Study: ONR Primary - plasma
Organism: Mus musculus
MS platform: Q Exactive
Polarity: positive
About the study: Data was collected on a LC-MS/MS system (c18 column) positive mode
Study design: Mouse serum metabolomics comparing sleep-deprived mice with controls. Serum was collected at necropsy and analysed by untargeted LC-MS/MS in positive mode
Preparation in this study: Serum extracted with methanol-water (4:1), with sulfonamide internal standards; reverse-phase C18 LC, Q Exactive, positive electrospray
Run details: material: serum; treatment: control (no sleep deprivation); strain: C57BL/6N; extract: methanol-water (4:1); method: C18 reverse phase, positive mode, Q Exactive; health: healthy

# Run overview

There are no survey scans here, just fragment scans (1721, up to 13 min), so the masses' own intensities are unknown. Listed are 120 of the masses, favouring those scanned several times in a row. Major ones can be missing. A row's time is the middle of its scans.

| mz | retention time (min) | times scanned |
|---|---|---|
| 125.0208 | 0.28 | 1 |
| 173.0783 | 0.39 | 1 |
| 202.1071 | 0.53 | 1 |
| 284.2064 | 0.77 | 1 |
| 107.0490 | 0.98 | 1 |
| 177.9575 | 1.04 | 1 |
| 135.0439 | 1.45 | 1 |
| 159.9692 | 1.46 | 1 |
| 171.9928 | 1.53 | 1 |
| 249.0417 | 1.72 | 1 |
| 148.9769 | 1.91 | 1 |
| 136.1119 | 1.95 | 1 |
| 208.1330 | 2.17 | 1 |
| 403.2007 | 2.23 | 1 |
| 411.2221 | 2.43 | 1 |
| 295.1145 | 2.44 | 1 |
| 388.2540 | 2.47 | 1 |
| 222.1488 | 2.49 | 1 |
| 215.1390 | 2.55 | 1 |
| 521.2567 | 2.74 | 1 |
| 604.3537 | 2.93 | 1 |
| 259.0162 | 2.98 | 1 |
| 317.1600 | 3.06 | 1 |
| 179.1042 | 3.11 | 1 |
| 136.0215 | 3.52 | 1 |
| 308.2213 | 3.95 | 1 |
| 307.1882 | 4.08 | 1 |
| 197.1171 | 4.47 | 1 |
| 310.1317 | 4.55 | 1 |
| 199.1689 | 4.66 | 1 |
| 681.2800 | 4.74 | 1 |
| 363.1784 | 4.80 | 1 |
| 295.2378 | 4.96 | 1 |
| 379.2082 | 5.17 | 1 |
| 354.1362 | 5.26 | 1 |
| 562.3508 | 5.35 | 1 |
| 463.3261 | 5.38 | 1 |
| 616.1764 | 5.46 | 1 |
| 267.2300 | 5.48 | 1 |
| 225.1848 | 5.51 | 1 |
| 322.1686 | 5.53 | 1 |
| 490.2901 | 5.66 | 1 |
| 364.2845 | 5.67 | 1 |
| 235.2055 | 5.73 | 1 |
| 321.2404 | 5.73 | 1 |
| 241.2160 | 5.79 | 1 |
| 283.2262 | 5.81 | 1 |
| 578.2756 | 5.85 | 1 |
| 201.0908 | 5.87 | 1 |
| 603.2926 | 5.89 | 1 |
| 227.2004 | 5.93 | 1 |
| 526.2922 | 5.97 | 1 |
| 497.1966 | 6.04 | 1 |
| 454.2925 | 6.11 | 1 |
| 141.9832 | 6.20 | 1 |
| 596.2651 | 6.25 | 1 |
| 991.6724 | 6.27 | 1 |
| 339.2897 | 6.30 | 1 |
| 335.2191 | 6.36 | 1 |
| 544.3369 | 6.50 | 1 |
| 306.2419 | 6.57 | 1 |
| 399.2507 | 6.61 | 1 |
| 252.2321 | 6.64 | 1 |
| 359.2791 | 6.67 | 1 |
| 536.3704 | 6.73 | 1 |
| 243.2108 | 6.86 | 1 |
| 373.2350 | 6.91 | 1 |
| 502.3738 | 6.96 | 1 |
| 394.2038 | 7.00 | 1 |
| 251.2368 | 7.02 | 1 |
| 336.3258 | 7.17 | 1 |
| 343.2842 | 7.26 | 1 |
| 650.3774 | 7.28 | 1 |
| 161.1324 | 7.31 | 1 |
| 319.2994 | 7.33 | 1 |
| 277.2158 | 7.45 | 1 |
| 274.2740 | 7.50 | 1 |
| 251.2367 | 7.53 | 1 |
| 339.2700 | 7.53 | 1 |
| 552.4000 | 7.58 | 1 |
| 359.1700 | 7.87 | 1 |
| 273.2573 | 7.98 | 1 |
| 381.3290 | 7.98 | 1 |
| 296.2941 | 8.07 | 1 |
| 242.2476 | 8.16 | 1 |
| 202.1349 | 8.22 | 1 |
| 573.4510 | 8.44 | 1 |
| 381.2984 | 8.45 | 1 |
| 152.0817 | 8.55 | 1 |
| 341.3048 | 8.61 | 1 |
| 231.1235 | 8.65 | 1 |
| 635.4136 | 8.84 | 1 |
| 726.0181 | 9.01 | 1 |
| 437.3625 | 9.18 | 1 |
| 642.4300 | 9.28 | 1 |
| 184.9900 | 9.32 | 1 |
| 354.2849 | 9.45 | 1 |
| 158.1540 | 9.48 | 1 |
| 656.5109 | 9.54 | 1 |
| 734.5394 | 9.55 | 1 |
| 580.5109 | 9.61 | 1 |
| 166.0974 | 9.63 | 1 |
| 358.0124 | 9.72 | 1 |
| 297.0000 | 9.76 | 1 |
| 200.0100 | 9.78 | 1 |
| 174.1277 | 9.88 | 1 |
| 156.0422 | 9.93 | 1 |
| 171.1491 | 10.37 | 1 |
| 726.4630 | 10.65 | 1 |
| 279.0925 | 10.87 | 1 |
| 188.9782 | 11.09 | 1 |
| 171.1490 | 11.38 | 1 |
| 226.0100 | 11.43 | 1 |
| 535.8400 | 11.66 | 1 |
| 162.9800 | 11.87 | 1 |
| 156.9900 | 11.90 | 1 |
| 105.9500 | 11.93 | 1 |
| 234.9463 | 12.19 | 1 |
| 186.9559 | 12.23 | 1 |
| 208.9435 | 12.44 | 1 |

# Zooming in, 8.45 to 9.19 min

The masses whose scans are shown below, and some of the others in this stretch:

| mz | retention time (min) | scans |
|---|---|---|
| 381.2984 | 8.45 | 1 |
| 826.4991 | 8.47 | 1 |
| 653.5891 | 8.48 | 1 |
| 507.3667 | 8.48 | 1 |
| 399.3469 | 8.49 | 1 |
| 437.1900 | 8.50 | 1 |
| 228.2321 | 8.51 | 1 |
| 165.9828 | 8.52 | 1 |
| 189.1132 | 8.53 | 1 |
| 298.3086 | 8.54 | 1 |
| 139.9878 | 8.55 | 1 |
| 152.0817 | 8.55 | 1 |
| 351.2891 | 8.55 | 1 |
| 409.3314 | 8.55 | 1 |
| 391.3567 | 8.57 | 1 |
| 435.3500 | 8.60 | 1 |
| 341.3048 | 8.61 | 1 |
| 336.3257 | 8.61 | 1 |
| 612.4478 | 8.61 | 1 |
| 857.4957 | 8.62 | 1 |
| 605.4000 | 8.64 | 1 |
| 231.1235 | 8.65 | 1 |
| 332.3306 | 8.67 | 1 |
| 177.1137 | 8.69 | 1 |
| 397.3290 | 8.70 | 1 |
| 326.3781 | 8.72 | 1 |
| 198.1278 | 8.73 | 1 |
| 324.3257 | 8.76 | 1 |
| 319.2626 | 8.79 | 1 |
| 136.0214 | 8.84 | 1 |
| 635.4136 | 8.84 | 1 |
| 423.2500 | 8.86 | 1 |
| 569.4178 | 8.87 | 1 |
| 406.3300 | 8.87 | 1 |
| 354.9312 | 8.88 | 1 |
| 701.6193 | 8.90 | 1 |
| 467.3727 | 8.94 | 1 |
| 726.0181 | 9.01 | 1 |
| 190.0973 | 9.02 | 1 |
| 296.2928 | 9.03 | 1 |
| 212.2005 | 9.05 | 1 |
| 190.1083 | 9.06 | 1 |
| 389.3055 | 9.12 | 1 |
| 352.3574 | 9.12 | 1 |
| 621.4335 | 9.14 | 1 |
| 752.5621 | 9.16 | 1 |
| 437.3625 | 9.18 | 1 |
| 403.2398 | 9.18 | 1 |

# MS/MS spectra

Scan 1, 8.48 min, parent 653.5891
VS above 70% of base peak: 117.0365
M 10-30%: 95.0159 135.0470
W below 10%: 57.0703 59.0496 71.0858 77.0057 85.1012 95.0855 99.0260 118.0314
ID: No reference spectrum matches. Candidate ion formulas, none certain: C41H81O3S+ 0.11. Low-mass fragments fit 95.0855 C7H11+, 85.1012 C6H13+, 71.0858 C5H11+, 59.0496 C3H7O+, 57.0703 C4H9+.

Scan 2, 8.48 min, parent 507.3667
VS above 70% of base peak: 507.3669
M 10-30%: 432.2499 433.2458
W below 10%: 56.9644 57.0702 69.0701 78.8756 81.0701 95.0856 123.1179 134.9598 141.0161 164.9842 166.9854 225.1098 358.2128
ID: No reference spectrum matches. No formula scored well. Low-mass fragments fit 95.0856 C7H11+, 81.0701 C6H9+, 69.0701 C5H9+, 57.0702 C4H9+.

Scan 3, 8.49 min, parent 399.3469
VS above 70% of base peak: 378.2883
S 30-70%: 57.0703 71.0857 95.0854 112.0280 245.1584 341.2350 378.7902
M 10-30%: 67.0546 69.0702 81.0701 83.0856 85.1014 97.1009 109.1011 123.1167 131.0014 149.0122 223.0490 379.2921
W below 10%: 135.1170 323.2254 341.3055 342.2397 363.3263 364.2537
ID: The ion is C24H47O4+. This scan alone may not settle the call. Much of the strong signal is not assigned to this ion.

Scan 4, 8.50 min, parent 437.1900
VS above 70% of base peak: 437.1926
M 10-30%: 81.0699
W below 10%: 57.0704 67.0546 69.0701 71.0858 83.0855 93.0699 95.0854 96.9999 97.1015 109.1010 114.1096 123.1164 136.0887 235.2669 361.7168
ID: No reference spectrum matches. Candidate ion formulas, none certain: C33H25O+ 0.57. If C33H25O+: fragment formulas: 95.0854 C7H11+, 93.0699 C7H9+, 83.0855 C6H11+, 81.0699 C6H9+, 71.0858 C5H11+, 69.0701 C5H9+, 67.0546 C5H7+, 57.0704 C4H9+.

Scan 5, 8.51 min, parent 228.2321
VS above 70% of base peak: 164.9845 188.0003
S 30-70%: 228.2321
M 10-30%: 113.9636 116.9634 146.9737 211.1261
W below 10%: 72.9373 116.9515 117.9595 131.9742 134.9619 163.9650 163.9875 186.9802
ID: Tentative composition C14H30NO+. May be an in-source fragment. Much of the strong signal is not assigned to this ion.

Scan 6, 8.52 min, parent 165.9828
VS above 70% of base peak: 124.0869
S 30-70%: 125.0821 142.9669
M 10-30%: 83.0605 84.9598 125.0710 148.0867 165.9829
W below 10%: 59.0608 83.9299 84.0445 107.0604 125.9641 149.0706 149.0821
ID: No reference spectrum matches. No formula scored well.

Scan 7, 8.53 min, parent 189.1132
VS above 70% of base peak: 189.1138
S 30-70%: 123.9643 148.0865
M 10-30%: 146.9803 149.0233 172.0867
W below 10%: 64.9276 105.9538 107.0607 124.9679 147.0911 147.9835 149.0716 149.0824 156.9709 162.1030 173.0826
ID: The ion is C10H13N4+. May be an in-source fragment.

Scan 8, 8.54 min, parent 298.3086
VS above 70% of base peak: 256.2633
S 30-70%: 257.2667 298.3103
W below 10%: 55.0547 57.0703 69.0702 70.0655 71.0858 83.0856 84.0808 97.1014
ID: Likely formula C19H39NO ([M+H]+, ion C19H40NO+). (p = 0.84).
Peaks:
  55.0547: C4H7+
  57.0703: C4H9+
  69.0702: C5H9+
  70.0655: C4H8N+
  71.0858: C5H11+
  83.0856: C6H11+
  84.0808: C5H10N+
  97.1014: C7H13+
  256.2633: C16H34NO+ (loss of C3H6)
  298.3103: C19H40NO+ precursor

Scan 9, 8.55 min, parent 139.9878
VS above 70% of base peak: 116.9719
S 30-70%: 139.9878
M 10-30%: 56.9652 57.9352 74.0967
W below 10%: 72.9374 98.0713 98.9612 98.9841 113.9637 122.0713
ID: Likely nickel adduct ion: NiC4H6N2+. (p = 0.60)

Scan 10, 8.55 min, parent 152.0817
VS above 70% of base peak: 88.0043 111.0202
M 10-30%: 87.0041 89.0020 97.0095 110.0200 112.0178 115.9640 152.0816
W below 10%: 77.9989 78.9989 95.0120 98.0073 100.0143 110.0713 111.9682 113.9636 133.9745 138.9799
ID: Tentative composition C7H10N3O+. The call may need more than this one scan. Much of the strong signal is not assigned to this ion.

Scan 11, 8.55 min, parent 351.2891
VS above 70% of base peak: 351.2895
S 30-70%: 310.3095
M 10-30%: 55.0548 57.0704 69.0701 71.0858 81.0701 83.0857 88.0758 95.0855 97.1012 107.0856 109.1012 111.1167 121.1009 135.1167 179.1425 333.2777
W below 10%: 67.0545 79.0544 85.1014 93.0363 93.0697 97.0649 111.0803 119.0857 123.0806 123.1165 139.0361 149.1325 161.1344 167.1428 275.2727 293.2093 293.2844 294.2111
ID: The ion is C22H39O3+. (p = 0.99).
Peaks:
  55.0548: C4H7+
  57.0704: C4H9+
  67.0545: C5H7+
  69.0701: C5H9+
  71.0858: C5H11+
  79.0544: C6H7+
  81.0701: C6H9+
  83.0857: C6H11+
  85.1014: C6H13+
  93.0697: C7H9+
  95.0855: C7H11+
  97.0649: C6H9O+
  97.1012: C7H13+
  107.0856: C8H11+
  109.1012: C8H13+
  111.0803: C7H11O+
  111.1167: C8H15+
  119.0857: C9H11+
  121.1009: C9H13+
  123.0806: C8H11O+
  123.1165: C9H15+
  135.1167: C10H15+
  149.1325: C11H17+
  167.1428: C11H19O+
  179.1425: C12H19O+
  275.2727: C20H35+ (loss of C2H4O3)
  293.2844: C20H37O+ (loss of C2H2O2)
  333.2777: C22H37O2+ (loss of H2O)
  351.2895: C22H39O3+ precursor

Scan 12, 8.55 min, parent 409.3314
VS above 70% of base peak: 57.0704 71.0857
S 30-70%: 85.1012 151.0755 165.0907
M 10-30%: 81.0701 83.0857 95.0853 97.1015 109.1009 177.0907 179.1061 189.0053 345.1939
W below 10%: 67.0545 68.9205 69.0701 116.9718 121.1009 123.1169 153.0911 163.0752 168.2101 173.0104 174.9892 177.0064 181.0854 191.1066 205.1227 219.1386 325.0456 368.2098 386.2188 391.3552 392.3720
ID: Tentative composition C25H45O4+. This scan alone may not settle the call. (p = 0.75).
Peaks:
  57.0704: C4H9+
  67.0545: C5H7+
  69.0701: C5H9+
  71.0857: C5H11+
  81.0701: C6H9+
  83.0857: C6H11+
  85.1012: C6H13+
  95.0853: C7H11+
  97.1015: C7H13+
  109.1009: C8H13+
  121.1009: C9H13+
  123.1169: C9H15+
  151.0755: C9H11O2+
  153.0911: C9H13O2+
  163.0752: C10H11O2+
  165.0907: C10H13O2+
  177.0907: C11H13O2+
  179.1061: C11H15O2+
  181.0854: C10H13O3+
  191.1066: C12H15O2+
  205.1227: C13H17O2+
  219.1386: C14H19O2+

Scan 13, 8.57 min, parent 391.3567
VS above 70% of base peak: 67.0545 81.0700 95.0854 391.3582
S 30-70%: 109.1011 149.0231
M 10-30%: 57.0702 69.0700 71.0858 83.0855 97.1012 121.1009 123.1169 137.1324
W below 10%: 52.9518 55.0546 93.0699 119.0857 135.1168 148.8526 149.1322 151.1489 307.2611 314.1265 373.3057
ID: Likely formula C26H46O2 ([M+H]+, ion C26H47O2+). (p = 0.89). Class: Fatty Acyls.
Peaks:
  55.0546: C4H7+
  57.0702: C4H9+
  67.0545: C5H7+
  69.0700: C5H9+
  71.0858: C5H11+
  81.0700: C6H9+
  83.0855: C6H11+
  93.0699: C7H9+
  95.0854: C7H11+
  97.1012: C7H13+
  109.1011: C8H13+
  119.0857: C9H11+
  121.1009: C9H13+
  123.1169: C9H15+
  135.1168: C10H15+
  137.1324: C10H17+
  149.1322: C11H17+
  151.1489: C11H19+
  391.3582: C26H47O2+ precursor

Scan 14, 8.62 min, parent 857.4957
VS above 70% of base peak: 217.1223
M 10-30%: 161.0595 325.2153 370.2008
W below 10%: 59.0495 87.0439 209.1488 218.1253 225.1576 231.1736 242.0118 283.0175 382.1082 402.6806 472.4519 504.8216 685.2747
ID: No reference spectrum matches. No formula scored well. Low-mass fragments fit 87.0439 C4H7O2+, 59.0495 C3H7O+.

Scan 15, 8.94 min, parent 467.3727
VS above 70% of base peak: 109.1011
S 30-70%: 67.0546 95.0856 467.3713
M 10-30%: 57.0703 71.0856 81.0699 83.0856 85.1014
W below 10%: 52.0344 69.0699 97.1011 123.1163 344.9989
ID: Tentative composition C28H51O5+. (p = 0.81).
Peaks:
  57.0703: C4H9+
  67.0546: C5H7+
  69.0699: C5H9+
  71.0856: C5H11+
  81.0699: C6H9+
  83.0856: C6H11+
  85.1014: C6H13+
  95.0856: C7H11+
  97.1011: C7H13+
  109.1011: C8H13+
  123.1163: C9H15+
  467.3713: C28H51O5+ precursor

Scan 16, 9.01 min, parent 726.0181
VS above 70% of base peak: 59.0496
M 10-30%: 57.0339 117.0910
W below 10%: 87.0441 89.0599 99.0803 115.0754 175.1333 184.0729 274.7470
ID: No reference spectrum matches. No formula scored well. Low-mass fragments fit 117.0910 C6H13O2+, 115.0754 C6H11O2+, 89.0599 C4H9O2+, 87.0441 C4H7O2+, 59.0496 C3H7O+, 57.0339 C3H5O+.

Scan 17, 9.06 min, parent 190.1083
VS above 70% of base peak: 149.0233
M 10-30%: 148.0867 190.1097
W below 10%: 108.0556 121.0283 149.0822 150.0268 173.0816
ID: Likely formula C9H11N5 ([M+H]+, ion C9H12N5+). Much of the strong signal is not assigned to this ion.

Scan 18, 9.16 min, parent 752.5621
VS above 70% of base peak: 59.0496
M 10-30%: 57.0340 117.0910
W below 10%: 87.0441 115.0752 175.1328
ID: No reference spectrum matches. Candidate ion formulas, none certain: C50H74NO4+ 0.16. Low-mass fragments fit 117.0910 C6H13O2+, 115.0752 C6H11O2+, 87.0441 C4H7O2+, 59.0496 C3H7O+, 57.0340 C3H5O+.

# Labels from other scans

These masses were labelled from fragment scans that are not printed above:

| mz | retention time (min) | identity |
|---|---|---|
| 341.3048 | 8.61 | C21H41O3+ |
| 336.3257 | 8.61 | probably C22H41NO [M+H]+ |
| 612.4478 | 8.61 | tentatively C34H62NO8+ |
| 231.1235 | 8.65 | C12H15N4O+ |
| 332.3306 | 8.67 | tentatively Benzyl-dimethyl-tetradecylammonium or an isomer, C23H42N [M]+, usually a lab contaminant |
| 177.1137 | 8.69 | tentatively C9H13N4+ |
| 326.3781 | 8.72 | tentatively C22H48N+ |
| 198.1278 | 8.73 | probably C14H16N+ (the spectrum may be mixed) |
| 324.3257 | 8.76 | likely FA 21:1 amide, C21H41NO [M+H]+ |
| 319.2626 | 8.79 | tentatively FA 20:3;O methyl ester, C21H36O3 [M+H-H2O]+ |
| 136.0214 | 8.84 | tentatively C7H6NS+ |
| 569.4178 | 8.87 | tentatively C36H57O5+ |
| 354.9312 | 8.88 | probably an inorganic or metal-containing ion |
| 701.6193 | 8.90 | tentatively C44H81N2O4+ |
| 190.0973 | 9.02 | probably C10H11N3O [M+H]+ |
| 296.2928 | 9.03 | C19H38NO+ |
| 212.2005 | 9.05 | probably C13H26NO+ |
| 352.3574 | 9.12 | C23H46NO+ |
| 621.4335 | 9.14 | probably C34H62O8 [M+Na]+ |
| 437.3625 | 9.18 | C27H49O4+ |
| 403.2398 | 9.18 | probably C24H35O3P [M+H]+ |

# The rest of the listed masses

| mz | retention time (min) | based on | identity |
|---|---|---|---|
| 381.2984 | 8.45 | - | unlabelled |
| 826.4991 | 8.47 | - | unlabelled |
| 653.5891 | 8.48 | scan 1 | unlabelled |
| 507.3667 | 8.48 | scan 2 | unlabelled |
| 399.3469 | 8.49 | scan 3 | probably C24H47O4+ (the spectrum may be mixed) |
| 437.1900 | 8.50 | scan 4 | unlabelled |
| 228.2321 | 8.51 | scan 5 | tentatively C14H30NO+ (the spectrum may be mixed) |
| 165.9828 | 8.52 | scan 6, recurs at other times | unlabelled (perhaps background, or a peak's tail) |
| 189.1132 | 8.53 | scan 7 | probably C10H13N4+ |
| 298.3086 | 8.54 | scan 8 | probably C19H39NO [M+H]+ |
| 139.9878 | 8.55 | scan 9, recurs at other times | probably a nickel adduct ion (perhaps background, or a peak's tail) |
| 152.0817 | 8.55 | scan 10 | tentatively C7H10N3O+ (the spectrum may be mixed) |
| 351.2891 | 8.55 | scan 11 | C22H39O3+ |
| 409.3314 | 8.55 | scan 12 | tentatively C25H45O4+ |
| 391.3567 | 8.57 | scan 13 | probably C26H46O2 [M+H]+ |
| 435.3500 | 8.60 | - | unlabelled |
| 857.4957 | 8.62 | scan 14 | unlabelled |
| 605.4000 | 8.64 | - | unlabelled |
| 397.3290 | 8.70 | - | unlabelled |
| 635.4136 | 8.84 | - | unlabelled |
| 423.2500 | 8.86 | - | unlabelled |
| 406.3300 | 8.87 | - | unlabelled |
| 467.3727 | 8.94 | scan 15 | tentatively C28H51O5+ |
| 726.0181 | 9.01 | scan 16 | unlabelled |
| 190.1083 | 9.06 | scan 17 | probably C9H11N5 [M+H]+ (the spectrum may be mixed) |
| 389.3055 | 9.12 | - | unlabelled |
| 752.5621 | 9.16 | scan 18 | unlabelled |